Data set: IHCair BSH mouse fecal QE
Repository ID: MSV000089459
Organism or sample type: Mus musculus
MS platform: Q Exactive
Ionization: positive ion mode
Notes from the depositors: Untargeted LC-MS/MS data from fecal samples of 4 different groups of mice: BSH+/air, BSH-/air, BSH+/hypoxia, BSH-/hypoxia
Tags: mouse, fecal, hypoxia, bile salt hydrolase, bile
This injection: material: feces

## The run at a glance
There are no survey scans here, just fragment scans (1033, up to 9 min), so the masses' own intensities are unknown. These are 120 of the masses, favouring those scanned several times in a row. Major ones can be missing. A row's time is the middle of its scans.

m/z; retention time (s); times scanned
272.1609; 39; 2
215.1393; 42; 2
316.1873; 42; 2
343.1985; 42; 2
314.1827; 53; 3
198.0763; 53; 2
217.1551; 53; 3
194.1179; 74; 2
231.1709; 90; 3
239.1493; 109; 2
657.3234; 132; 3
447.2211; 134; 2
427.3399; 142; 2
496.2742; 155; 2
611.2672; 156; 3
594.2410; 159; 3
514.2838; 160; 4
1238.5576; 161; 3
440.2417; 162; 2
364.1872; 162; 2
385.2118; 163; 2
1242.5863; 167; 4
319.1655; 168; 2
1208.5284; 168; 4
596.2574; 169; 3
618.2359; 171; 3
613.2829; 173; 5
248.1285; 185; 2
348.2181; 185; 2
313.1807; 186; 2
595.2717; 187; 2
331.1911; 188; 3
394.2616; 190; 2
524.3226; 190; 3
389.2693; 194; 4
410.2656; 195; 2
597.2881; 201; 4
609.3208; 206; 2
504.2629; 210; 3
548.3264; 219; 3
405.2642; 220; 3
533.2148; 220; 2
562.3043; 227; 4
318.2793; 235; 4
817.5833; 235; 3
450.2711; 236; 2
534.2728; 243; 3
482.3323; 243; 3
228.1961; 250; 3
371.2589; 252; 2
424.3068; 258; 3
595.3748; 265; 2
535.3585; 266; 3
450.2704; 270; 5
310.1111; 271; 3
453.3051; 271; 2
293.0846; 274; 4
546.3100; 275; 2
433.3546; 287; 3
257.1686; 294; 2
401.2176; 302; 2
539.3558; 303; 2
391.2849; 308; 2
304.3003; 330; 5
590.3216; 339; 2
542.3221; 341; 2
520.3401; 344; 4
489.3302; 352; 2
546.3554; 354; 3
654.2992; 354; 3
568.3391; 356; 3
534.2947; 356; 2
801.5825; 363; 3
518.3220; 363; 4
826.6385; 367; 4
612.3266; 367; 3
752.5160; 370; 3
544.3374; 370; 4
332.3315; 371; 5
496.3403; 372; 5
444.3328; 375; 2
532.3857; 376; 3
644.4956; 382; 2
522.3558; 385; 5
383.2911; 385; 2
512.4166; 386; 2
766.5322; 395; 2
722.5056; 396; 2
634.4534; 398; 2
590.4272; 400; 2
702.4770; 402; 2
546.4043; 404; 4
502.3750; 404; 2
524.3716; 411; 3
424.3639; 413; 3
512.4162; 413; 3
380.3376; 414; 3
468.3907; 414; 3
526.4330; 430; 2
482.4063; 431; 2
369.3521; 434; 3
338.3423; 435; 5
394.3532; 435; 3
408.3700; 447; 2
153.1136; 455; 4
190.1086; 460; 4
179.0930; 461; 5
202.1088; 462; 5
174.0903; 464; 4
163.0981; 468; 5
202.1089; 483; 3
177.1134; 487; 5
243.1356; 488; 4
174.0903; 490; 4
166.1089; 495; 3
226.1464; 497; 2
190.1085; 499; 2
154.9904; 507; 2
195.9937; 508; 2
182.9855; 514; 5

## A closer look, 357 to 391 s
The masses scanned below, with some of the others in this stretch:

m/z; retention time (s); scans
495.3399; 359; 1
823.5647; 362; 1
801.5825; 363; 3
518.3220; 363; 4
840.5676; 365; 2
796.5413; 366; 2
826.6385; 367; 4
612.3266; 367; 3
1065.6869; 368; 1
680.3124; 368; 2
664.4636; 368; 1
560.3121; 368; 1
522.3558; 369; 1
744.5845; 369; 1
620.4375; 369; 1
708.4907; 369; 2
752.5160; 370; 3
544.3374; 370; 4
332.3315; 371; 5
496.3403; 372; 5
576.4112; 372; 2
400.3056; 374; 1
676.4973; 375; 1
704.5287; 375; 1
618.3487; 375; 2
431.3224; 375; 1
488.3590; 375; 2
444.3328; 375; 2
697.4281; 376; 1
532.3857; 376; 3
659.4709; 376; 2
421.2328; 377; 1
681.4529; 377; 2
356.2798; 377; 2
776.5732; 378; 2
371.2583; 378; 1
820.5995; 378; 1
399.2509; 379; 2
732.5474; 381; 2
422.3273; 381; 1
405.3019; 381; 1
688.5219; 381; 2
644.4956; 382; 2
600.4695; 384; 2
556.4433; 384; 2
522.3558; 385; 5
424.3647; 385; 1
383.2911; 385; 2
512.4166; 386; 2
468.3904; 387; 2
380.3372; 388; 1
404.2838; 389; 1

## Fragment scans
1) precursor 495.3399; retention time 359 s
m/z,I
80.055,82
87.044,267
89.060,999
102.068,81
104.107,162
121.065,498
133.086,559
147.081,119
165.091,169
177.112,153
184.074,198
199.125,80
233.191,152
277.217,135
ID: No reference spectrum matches. Formula: undetermined. By mass alone: 133.086 C6H13O3+, 121.065 C8H9O+, 104.107 C5H14NO+, 89.060 C4H9O2+, 87.044 C4H7O2+. Often a marker: 133.086 (polyethylene glycol unit), 104.107 (choline), 89.060 (polyethylene glycol unit); isomers are possible.

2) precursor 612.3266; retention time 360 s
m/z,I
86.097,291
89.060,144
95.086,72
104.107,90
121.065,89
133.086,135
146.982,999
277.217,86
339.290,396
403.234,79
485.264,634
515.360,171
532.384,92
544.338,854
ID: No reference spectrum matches. Formula: undetermined. By mass alone: 133.086 C6H13O3+, 121.065 C8H9O+, 104.107 C5H14NO+, 95.086 C7H11+, 89.060 C4H9O2+, 86.097 C5H12N+. Often a marker: 86.097 (leucine or isoleucine immonium); isomers are possible.

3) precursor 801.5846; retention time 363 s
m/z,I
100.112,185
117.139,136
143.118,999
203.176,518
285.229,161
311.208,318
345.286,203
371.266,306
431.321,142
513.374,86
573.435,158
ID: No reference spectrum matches. Formula: undetermined. By mass alone: 143.118 C7H15N2O+, 117.139 C6H17N2+, 100.112 C6H14N+.

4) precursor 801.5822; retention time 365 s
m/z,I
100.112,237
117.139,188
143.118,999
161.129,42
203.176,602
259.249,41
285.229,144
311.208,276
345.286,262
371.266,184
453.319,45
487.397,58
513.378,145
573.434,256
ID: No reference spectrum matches. Formula: undetermined. By mass alone: 143.118 C7H15N2O+, 117.139 C6H17N2+, 100.112 C6H14N+.

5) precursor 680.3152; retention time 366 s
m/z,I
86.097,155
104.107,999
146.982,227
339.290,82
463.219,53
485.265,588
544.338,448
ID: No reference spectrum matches. Formula: undetermined. By mass alone: 104.107 C5H14NO+, 86.097 C5H12N+. Often a marker: 104.107 (choline), 86.097 (leucine or isoleucine immonium); isomers are possible.

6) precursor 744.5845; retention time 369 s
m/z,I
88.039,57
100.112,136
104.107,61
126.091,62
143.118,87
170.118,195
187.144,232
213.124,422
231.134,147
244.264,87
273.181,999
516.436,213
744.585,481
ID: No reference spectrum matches. Formula: undetermined. By mass alone: 170.118 C9H16NO2+, 143.118 C7H15N2O+, 104.107 C5H14NO+, 100.112 C6H14N+, 88.039 C3H6NO2+.

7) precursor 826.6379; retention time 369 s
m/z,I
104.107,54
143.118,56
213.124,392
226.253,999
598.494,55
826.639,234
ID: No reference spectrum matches. Formula: undetermined. By mass alone: 143.118 C7H15N2O+, 104.107 C5H14NO+.

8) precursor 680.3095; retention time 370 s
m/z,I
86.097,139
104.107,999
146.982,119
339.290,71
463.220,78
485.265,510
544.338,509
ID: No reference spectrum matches. Formula: undetermined. By mass alone: 104.107 C5H14NO+, 86.097 C5H12N+. Often a marker: 104.107 (choline); isomers are possible.

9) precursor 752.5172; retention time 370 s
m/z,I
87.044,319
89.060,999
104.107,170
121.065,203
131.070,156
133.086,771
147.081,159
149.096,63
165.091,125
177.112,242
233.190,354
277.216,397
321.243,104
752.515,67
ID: [M+NH4]+ of C38H70O13; best candidate, uncertain: CC(C)(C)CC(C)(C)c1ccc(OCCOCCOCCOCCOCCOCCOCCOCCOCCOCCOCCOCCO)cc1. Confidence 0.58.
Ranked candidates for C38H70O13 [M+NH4]+: CC(C)(C)CC(C)(C)c1ccc(OCCOCCOCCOCCOCCOCCOCCOCCOCCOCCOCCOCCO)cc1 0.58; CCCCCCCCc1ccc(OCCOCCOCCOCCOCCOCCOCCOCCOCCOCCOCCOCCO)cc1 0.08; something else 0.34
Peaks: 87.044 C4H7O2+; 89.060 C4H9O2+; 121.065 C8H9O+; 131.070 C6H11O3+; 133.086 C6H13O3+; 147.081 C10H11O+; 149.096 C10H13O+; 165.091 C10H13O2+; 177.112 C8H17O4+; 233.190 C16H25O+; 277.216 C18H29O2+; 321.243 C20H33O3+; 752.515 precursor

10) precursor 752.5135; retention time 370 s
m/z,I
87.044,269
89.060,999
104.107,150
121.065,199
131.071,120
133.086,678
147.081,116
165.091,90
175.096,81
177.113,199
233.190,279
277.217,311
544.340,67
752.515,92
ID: [M+NH4]+ of C38H70O13; best candidate, uncertain: CC(C)(C)CC(C)(C)c1ccc(OCCOCCOCCOCCOCCOCCOCCOCCOCCOCCOCCOCCO)cc1. Confidence 0.57.
Ranked candidates for C38H70O13 [M+NH4]+: CC(C)(C)CC(C)(C)c1ccc(OCCOCCOCCOCCOCCOCCOCCOCCOCCOCCOCCOCCO)cc1 0.57; CCCCCCCCc1ccc(OCCOCCOCCOCCOCCOCCOCCOCCOCCOCCOCCOCCO)cc1 0.08; something else 0.35
Peaks: 87.044 C4H7O2+; 89.060 C4H9O2+; 121.065 C8H9O+; 131.071 C6H11O3+; 133.086 C6H13O3+; 147.081 C10H11O+; 165.091 C10H13O2+; 175.096 C8H15O4+; 177.113 C8H17O4+; 233.190 C16H25O+; 277.217 C18H29O2+; 752.515 precursor

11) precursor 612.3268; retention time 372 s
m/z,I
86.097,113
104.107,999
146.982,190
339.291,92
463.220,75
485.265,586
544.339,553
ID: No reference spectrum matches. Formula: undetermined. By mass alone: 104.107 C5H14NO+, 86.097 C5H12N+. Often a marker: 104.107 (choline); isomers are possible.

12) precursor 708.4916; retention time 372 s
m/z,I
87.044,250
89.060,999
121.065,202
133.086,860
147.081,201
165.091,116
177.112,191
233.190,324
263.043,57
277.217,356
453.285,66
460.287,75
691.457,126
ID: [M+NH4]+ of C36H66O12; best candidate, uncertain: Octoxynol-11, CC(C)(C)CC(C)(C)c1ccc(OCCOCCOCCOCCOCCOCCOCCOCCOCCOCCOCCO)cc1. Confidence 0.56.
Ranked candidates for C36H66O12 [M+NH4]+: Octoxynol-11, CC(C)(C)CC(C)(C)c1ccc(OCCOCCOCCOCCOCCOCCOCCOCCOCCOCCOCCO)cc1 0.56; CCCCCCCCc1ccc(OCCOCCOCCOCCOCCOCCOCCOCCOCCOCCOCCO)cc1 0.08; something else 0.36
Peaks: 87.044 C4H7O2+; 89.060 C4H9O2+; 121.065 C8H9O+; 133.086 C6H13O3+; 147.081 C10H11O+; 165.091 C10H13O2+; 177.112 C8H17O4+; 233.190 C16H25O+; 277.217 C18H29O2+

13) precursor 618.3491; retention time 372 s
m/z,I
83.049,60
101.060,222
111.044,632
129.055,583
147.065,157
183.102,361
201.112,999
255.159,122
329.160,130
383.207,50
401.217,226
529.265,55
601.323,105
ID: Likely (AA-BD)3 cyclic, O=C1CCCCC(=O)OCCCCOC(=O)CCCCC(=O)OCCCCOC(=O)CCCCC(=O)OCCCCO1 (C30H48O12, [M+NH4]+). Confidence 0.82. Class: Carboxylic acids and derivatives.
Ranked candidates for C30H48O12 [M+NH4]+: (AA-BD)3 cyclic, O=C1CCCCC(=O)OCCCCOC(=O)CCCCC(=O)OCCCCOC(=O)CCCCC(=O)OCCCCO1 0.82; something else 0.18
Peaks: 83.049 C5H7O+; 101.060 C5H9O2+; 111.044 C6H7O2+; 129.055 C6H9O3+; 147.065 C6H11O4+; 183.102 C10H15O3+; 201.112 C10H17O4+; 255.159 C14H23O4+; 329.160 C16H25O7+; 383.207 C20H31O7+; 401.217 C20H33O8+; 529.265 C26H41O11+ loss of C4H11NO; 601.323 C30H49O12+ loss of NH3

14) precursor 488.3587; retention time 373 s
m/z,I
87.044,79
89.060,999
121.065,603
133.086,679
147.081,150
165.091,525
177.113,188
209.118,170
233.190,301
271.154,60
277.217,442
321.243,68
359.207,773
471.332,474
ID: Likely CC(C)(C)CC(C)(C)c1ccc(OCCOCCOCCOCCOCCOCCO)cc1 (C26H46O7, [M+NH4]+). Confidence 0.78.
Ranked candidates for C26H46O7 [M+NH4]+: CC(C)(C)CC(C)(C)c1ccc(OCCOCCOCCOCCOCCOCCO)cc1 0.78; something else 0.22
Peaks: 87.044 C4H7O2+; 121.065 C8H9O+; 147.081 C10H11O+; 165.091 C10H13O2+; 209.118 C12H17O3+; 233.190 C16H25O+ from *CCOc1ccc(C(C)(C)CC(C)(C)C)cc1; 271.154 C14H23O5+; 359.207 C18H31O7+ from *c1ccc(OCCOCCOCCOCCOCCOCCO)cc1; 471.332 C26H47O7+ loss of NH3

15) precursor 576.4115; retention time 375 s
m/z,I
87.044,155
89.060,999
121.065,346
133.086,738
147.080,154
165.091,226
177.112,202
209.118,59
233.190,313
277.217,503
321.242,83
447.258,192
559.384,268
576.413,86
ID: [M+NH4]+ of C30H54O9; best candidate, uncertain: Anapoe-X-114, CC(C)(C)CC(C)(C)c1ccc(OCCOCCOCCOCCOCCOCCOCCOCCO)cc1. Confidence 0.53.
Ranked candidates for C30H54O9 [M+NH4]+: Anapoe-X-114, CC(C)(C)CC(C)(C)c1ccc(OCCOCCOCCOCCOCCOCCOCCOCCO)cc1 0.53; CCCCCCCCc1ccc(OCCOCCOCCOCCOCCOCCOCCOCCO)cc1 0.11; something else 0.36
Peaks: 87.044 C4H7O2+; 89.060 C4H9O2+; 121.065 C8H9O+; 133.086 C6H13O3+; 147.080 C10H11O+; 165.091 C10H13O2+; 177.112 C8H17O4+; 209.118 C12H17O3+; 233.190 C16H25O+; 277.217 C18H29O2+; 447.258 C22H39O9+ loss of C8H19N; 559.384 C30H55O9+ loss of NH3; 576.413 precursor

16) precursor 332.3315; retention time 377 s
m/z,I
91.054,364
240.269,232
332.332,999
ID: Benzyl-dimethyl-tetradecylammonium, CCCCCCCCCCCCCC[N+](C)(C)Cc1ccccc1 or a close isomer (C23H42N, [M]+). Confidence 0.97.
Peaks: 91.054 C7H7+; 240.269 C16H34N+ loss of C7H8; 332.332 precursor

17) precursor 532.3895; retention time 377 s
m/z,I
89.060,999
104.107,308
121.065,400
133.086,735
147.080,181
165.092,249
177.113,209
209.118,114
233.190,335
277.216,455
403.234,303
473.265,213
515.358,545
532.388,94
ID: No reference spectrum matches. Formula: undetermined. By mass alone: 165.092 C10H13O2+, 133.086 C6H13O3+, 121.065 C8H9O+, 104.107 C5H14NO+, 89.060 C4H9O2+. Often a marker: 133.086 (polyethylene glycol unit), 104.107 (choline), 89.060 (polyethylene glycol unit); isomers are possible.

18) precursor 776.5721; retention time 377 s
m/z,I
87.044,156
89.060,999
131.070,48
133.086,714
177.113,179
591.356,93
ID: Tentative composition C38H82NO14+. Confidence 0.50.
Ranked candidates for C38H78O14 [M+NH4]+: CCCCCCCCCCCCOCCOCCOCCOCCOCCOCCOCCOCCOCCOCCOCCOCCOCCO 0.42; something else 0.58
Peaks: 87.044 C4H7O2+; 89.060 C4H9O2+; 131.070 C6H11O3+; 133.086 C6H13O3+; 177.113 C8H17O4+

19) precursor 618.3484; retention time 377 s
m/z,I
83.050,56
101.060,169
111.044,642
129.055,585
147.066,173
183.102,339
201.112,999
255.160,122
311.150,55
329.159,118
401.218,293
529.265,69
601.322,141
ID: Likely (AA-BD)3 cyclic, O=C1CCCCC(=O)OCCCCOC(=O)CCCCC(=O)OCCCCOC(=O)CCCCC(=O)OCCCCO1 (C30H48O12, [M+NH4]+). Confidence 0.82.
Ranked candidates for C30H48O12 [M+NH4]+: (AA-BD)3 cyclic, O=C1CCCCC(=O)OCCCCOC(=O)CCCCC(=O)OCCCCOC(=O)CCCCC(=O)OCCCCO1 0.82; something else 0.18
Peaks: 83.050 C5H7O+; 101.060 C5H9O2+; 111.044 C6H7O2+; 129.055 C6H9O3+; 147.066 C6H11O4+; 183.102 C10H15O3+; 201.112 C10H17O4+; 255.160 C14H23O4+; 311.150 C16H23O6+; 329.159 C16H25O7+; 401.218 C20H33O8+; 529.265 C26H41O11+ loss of C4H11NO; 601.322 C30H49O12+ loss of NH3

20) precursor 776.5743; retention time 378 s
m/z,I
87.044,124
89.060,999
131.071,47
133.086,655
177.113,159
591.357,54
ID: Tentative composition C38H82NO14+. Confidence 0.50.
Ranked candidates for C38H78O14 [M+NH4]+: CCCCCCCCCCCCOCCOCCOCCOCCOCCOCCOCCOCCOCCOCCOCCOCCOCCO 0.42; something else 0.58
Peaks: 87.044 C4H7O2+; 89.060 C4H9O2+; 131.071 C6H11O3+; 133.086 C6H13O3+; 177.113 C8H17O4+; 591.357 C26H55O14+ loss of C12H27N

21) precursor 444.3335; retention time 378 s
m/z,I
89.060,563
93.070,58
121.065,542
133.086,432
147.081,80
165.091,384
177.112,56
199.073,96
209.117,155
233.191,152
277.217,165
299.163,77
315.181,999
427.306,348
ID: Likely CC(C)(C)CC(C)(C)c1ccc(OCCOCCOCCOCCOCCO)cc1 (C24H42O6, [M+NH4]+). Confidence 0.76.
Ranked candidates for C24H42O6 [M+NH4]+: CC(C)(C)CC(C)(C)c1ccc(OCCOCCOCCOCCOCCO)cc1 0.76; something else 0.24
Peaks: 93.070 C7H9+; 121.065 C8H9O+; 147.081 C10H11O+; 165.091 C10H13O2+; 209.117 C12H17O3+; 233.191 C16H25O+ from *CCOc1ccc(C(C)(C)CC(C)(C)C)cc1; 315.181 C16H27O6+ from *c1ccc(OCCOCCOCCOCCOCCO)cc1; 427.306 C24H43O6+ loss of NH3

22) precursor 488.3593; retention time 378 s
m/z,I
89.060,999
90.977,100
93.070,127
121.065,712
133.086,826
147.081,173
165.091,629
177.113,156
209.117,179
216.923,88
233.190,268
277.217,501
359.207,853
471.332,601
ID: Likely CC(C)(C)CC(C)(C)c1ccc(OCCOCCOCCOCCOCCOCCO)cc1 (C26H46O7, [M+NH4]+). Confidence 0.76.
Ranked candidates for C26H46O7 [M+NH4]+: CC(C)(C)CC(C)(C)c1ccc(OCCOCCOCCOCCOCCOCCO)cc1 0.76; something else 0.24
Peaks: 93.070 C7H9+; 121.065 C8H9O+; 147.081 C10H11O+; 165.091 C10H13O2+; 209.117 C12H17O3+; 233.190 C16H25O+ from *CCOc1ccc(C(C)(C)CC(C)(C)C)cc1; 359.207 C18H31O7+ from *c1ccc(OCCOCCOCCOCCOCCOCCO)cc1; 471.332 C26H47O7+ loss of NH3

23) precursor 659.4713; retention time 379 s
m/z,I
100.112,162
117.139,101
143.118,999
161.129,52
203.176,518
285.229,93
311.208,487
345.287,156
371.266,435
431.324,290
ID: Ion C32H63N6O8+, likely [M+H]+ of C32H62N6O8; structure open. Confidence 0.84.
Ranked candidates for C32H62N6O8 [M+H]+: CC(C)OC(=O)NCCCCCCNC(=O)N(CCCCCCNC(=O)OC(C)C)C(=O)NCCCCCCNC(=O)OC(C)C (in silico) 0.21; something else 0.79
Peaks: 100.112 C6H14N+; 117.139 C6H17N2+; 143.118 C7H15N2O+; 161.129 C7H17N2O2+; 203.176 C10H23N2O2+; 285.229 C14H29N4O2+; 345.287 C17H37N4O3+; 371.266 C18H35N4O4+; 431.324 C21H43N4O5+

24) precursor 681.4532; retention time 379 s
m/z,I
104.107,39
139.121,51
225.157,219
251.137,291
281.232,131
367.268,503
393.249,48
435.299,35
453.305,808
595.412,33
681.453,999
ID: Elutes with scan 23, and the two masses fit one molecule, C32H62N6O8, as [M+H]+ there and [M+Na]+ here. So this ion is probably C32H62N6NaO8+.
Peaks: 104.107 C5H14NO+; 139.121 C6H16N2Na+; 225.157 C10H22N2NaO2+; 251.137 C11H20N2NaO3+; 281.232 C13H30N4NaO+; 681.453 precursor

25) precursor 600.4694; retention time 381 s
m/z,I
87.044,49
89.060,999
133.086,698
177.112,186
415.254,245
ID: [M+NH4]+ of C30H62O10; probably Polidocanol, CCCCCCCCCCCCOCCOCCOCCOCCOCCOCCOCCOCCOCCO or a near isomer. Confidence 0.86.
Peaks: 87.044 C4H7O2+; 89.060 C4H9O2+; 133.086 C6H13O3+; 177.112 C8H17O4+; 415.254 C18H39O10+ loss of C12H27N

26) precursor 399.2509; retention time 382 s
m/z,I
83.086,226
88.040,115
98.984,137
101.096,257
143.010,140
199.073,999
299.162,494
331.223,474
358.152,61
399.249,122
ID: Likely Tri(butoxyethyl)phosphate, CCCCOCCOP(=O)(OCCOCCCC)OCCOCCCC (C18H39O7P, [M+H]+). Confidence 0.87.
Ranked candidates for C18H39O7P [M+H]+: Tri(butoxyethyl)phosphate, CCCCOCCOP(=O)(OCCOCCCC)OCCOCCCC 0.87; something else 0.13
Peaks: 83.086 C6H11+; 98.984 H4O4P+; 101.096 C6H13O+ from *CCOCCCC; 143.010 C2H8O5P+; 199.073 C6H16O5P+; 299.162 C12H28O6P+ from *OP(=O)(OCCOCCCC)OCCOCCCC; 399.249 precursor

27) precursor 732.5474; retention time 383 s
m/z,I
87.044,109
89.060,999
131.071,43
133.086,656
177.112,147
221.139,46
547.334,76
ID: Tentatively CCCCCCCCCCCCOCCOCCOCCOCCOCCOCCOCCOCCOCCOCCOCCOCCO or a related isomer (C36H74O13, [M+NH4]+). Confidence 0.58. Class: Organooxygen compounds.
Peaks: 87.044 C4H7O2+; 89.060 C4H9O2+; 131.071 C6H11O3+; 133.086 C6H13O3+; 177.112 C8H17O4+; 221.139 C10H21O5+; 547.334 C24H51O13+ loss of C12H27N

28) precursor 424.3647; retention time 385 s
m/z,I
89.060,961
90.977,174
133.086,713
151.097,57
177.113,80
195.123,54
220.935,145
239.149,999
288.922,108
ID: Tentatively Laureth-5, CCCCCCCCCCCCOCCOCCOCCOCCOCCO or a related isomer (C22H46O6, [M+NH4]+). Confidence 0.58.
Peaks: 151.097 C6H15O4+; 195.123 C8H19O5+; 239.149 C10H23O6+ loss of C12H27N

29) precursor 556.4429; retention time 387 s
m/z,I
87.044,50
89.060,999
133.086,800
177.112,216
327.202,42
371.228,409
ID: [M+NH4]+ of C28H58O9; probably Octaethylene glycol monododecyl ether, CCCCCCCCCCCCOCCOCCOCCOCCOCCOCCOCCOCCO or a near isomer. Confidence 0.74.
Peaks: 87.044 C4H7O2+; 89.060 C4H9O2+; 133.086 C6H13O3+; 177.112 C8H17O4+; 327.202 C14H31O8+; 371.228 C16H35O9+ loss of C12H27N

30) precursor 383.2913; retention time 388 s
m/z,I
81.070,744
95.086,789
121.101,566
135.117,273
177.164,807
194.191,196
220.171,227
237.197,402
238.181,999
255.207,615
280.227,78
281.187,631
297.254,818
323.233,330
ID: [M+H]+ of C21H38N2O4; best candidate, uncertain: CC(C)OC(=O)NC1CCC(CC2CCC(NC(=O)OC(C)C)CC2)CC1. Confidence 0.57.
Ranked candidates for C21H38N2O4 [M+H]+: CC(C)OC(=O)NC1CCC(CC2CCC(NC(=O)OC(C)C)CC2)CC1 0.57; CCCOC(=O)NC1CCC(CC2CCC(NC(=O)OCCC)CC2)CC1 0.06; something else 0.37
Peaks: 81.070 C6H9+; 95.086 C7H11+; 121.101 C9H13+; 135.117 C10H15+; 177.164 C13H21+; 194.191 C13H24N+ loss of C8H15NO4; 220.171 C14H22NO+ loss of C7H17NO3; 237.197 C14H25N2O+ loss of C7H14O3; 238.181 C14H24NO2+ loss of C7H15NO2; 255.207 C14H27N2O2+ loss of C7H12O2; 280.227 C17H30NO2+ loss of C4H9NO2; 281.187 C15H25N2O3+ loss of C6H14O; 297.254 C17H33N2O2+ loss of C4H6O2; 323.233 C18H31N2O3+ loss of C3H8O

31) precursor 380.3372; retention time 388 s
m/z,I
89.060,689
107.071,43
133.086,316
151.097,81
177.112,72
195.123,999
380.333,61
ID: Tentatively 3,6,9,12-Tetraoxatetracosan-1-ol, CCCCCCCCCCCCOCCOCCOCCOCCO or a related isomer (C20H42O5, [M+NH4]+). Confidence 0.69.
Peaks: 107.071 C4H11O3+; 151.097 C6H15O4+; 195.123 C8H19O5+ loss of C12H27N

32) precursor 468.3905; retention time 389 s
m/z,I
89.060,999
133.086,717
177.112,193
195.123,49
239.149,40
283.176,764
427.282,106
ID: Ion C24H54NO7+, likely [M+NH4]+ of C24H50O7; structure open. Confidence 0.84. Class: Organooxygen compounds.
Ranked candidates for C24H50O7 [M+NH4]+: Hexaethylene glycol monododecyl ether, CCCCCCCCCCCCOCCOCCOCCOCCOCCOCCO 0.38; CCCCCCCCCCC(C)OCCOCCOCCOCCOCCOCCO (in silico) 0.05; something else 0.57
Peaks: 195.123 C8H19O5+; 239.149 C10H23O6+; 283.176 C12H27O7+ loss of C12H27N

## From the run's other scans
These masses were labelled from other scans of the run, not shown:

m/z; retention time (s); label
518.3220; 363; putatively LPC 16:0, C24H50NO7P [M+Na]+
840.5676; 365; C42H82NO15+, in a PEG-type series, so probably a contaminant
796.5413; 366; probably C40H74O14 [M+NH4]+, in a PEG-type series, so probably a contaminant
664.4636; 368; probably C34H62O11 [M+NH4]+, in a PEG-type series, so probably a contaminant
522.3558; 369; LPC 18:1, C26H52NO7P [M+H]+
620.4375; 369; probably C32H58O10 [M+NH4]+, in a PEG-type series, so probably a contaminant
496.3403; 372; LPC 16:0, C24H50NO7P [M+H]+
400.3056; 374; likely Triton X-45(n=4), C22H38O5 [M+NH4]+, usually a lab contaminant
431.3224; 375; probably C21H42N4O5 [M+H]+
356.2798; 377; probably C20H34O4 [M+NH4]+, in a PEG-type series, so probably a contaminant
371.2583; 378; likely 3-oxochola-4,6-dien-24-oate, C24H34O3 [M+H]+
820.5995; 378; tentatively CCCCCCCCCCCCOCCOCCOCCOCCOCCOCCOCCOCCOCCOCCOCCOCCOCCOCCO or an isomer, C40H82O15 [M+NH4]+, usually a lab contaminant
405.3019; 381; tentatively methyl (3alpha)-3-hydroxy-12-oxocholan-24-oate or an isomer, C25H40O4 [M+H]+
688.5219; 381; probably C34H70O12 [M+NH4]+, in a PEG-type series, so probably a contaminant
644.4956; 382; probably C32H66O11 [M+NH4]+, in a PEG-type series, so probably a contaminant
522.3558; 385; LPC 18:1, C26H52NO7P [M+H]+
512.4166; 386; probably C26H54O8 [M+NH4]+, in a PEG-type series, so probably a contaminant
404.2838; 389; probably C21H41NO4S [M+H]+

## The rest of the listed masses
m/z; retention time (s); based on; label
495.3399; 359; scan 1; not assigned
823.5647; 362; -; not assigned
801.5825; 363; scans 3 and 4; not assigned
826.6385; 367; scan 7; not assigned
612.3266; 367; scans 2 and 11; not assigned
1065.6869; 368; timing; probably [2M+Na]+ of the molecule that gives 522.3558 (LPC 18:1)
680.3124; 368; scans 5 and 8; not assigned
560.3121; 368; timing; probably [M+K]+ of the molecule that gives 522.3558 (LPC 18:1)
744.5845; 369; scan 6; not assigned
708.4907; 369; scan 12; tentatively Octoxynol-11, C36H66O12 [M+NH4]+, usually a lab contaminant
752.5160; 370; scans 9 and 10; tentatively CC(C)(C)CC(C)(C)c1ccc(OCCOCCOCCOCCOCCOCCOCCOCCOCCOCCOCCOCCO)cc1, C38H70O13 [M+NH4]+, usually a lab contaminant
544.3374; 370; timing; probably [M+Na]+ of the molecule that gives 522.3558 (LPC 18:1)
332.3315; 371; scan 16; Benzyl-dimethyl-tetradecylammonium or an isomer, C23H42N [M]+, usually a lab contaminant
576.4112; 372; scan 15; tentatively Anapoe-X-114, C30H54O9 [M+NH4]+, usually a lab contaminant
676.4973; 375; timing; probably [M+NH4]+ of the molecule that gives 659.4709 (C32H62N6O8)
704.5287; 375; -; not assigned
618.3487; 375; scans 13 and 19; likely (AA-BD)3 cyclic, C30H48O12 [M+NH4]+, usually a lab contaminant
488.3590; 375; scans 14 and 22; likely CC(C)(C)CC(C)(C)c1ccc(OCCOCCOCCOCCOCCOCCO)cc1, C26H46O7 [M+NH4]+, usually a lab contaminant
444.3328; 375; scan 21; likely CC(C)(C)CC(C)(C)c1ccc(OCCOCCOCCOCCOCCO)cc1, C24H42O6 [M+NH4]+, usually a lab contaminant
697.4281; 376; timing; probably [M+K]+ of the molecule that gives 659.4709 (C32H62N6O8)
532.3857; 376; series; likely a PEG-type polymer or detergent, one of a series with steps of C2H4O
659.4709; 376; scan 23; probably C32H62N6O8 [M+H]+
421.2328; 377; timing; probably [M+Na]+ of the molecule that gives 399.2509 (likely Tri(butoxyethyl)phosphate), usually a lab contaminant
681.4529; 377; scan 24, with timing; probably [M+Na]+ of the molecule that gives 659.4709 (C32H62N6O8)
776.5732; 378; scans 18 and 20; tentatively C38H82NO14+, in a PEG-type series, so probably a contaminant
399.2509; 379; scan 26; likely Tri(butoxyethyl)phosphate, C18H39O7P [M+H]+, usually a lab contaminant
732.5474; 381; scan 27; tentatively CCCCCCCCCCCCOCCOCCOCCOCCOCCOCCOCCOCCOCCOCCOCCOCCO or an isomer, C36H74O13 [M+NH4]+, usually a lab contaminant
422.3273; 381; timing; probably [M+NH4]+ of the molecule that gives 405.3019 (C25H40O4)
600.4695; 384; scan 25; likely Polidocanol or an isomer, C30H62O10 [M+NH4]+, usually a lab contaminant
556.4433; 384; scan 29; likely Octaethylene glycol monododecyl ether or an isomer, C28H58O9 [M+NH4]+, usually a lab contaminant
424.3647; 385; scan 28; tentatively Laureth-5 or an isomer, C22H46O6 [M+NH4]+, usually a lab contaminant
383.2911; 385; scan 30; tentatively CC(C)OC(=O)NC1CCC(CC2CCC(NC(=O)OC(C)C)CC2)CC1, C21H38N2O4 [M+H]+
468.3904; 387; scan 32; probably C24H50O7 [M+NH4]+, in a PEG-type series, so probably a contaminant
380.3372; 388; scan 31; tentatively 3,6,9,12-Tetraoxatetracosan-1-ol or an isomer, C20H42O5 [M+NH4]+, usually a lab contaminant

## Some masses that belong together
- At 369 s, 4 masses probably come from one molecule, LPC 18:1 (C26H52NO7P): 522.3558 [M+H]+, 544.3374 [M+Na]+, 560.3121 [M+K]+ and 1065.6869 [2M+Na]+.
- At 376 s, 4 masses probably come from one molecule, C32H62N6O8: 659.4709 [M+H]+, 681.4529 [M+Na]+, 676.4973 [M+NH4]+ and 697.4281 [M+K]+.
- At 379 s, 2 masses probably come from one molecule, likely Tri(butoxyethyl)phosphate (C18H39O7P), usually a lab contaminant: 399.2509 [M+H]+ and 421.2328 [M+Na]+.
- At 381 s, 2 masses probably come from one molecule, tentatively methyl (3alpha)-3-hydroxy-12-oxocholan-24-oate or an isomer (C25H40O4): 405.3019 [M+H]+ and 422.3273 [M+NH4]+.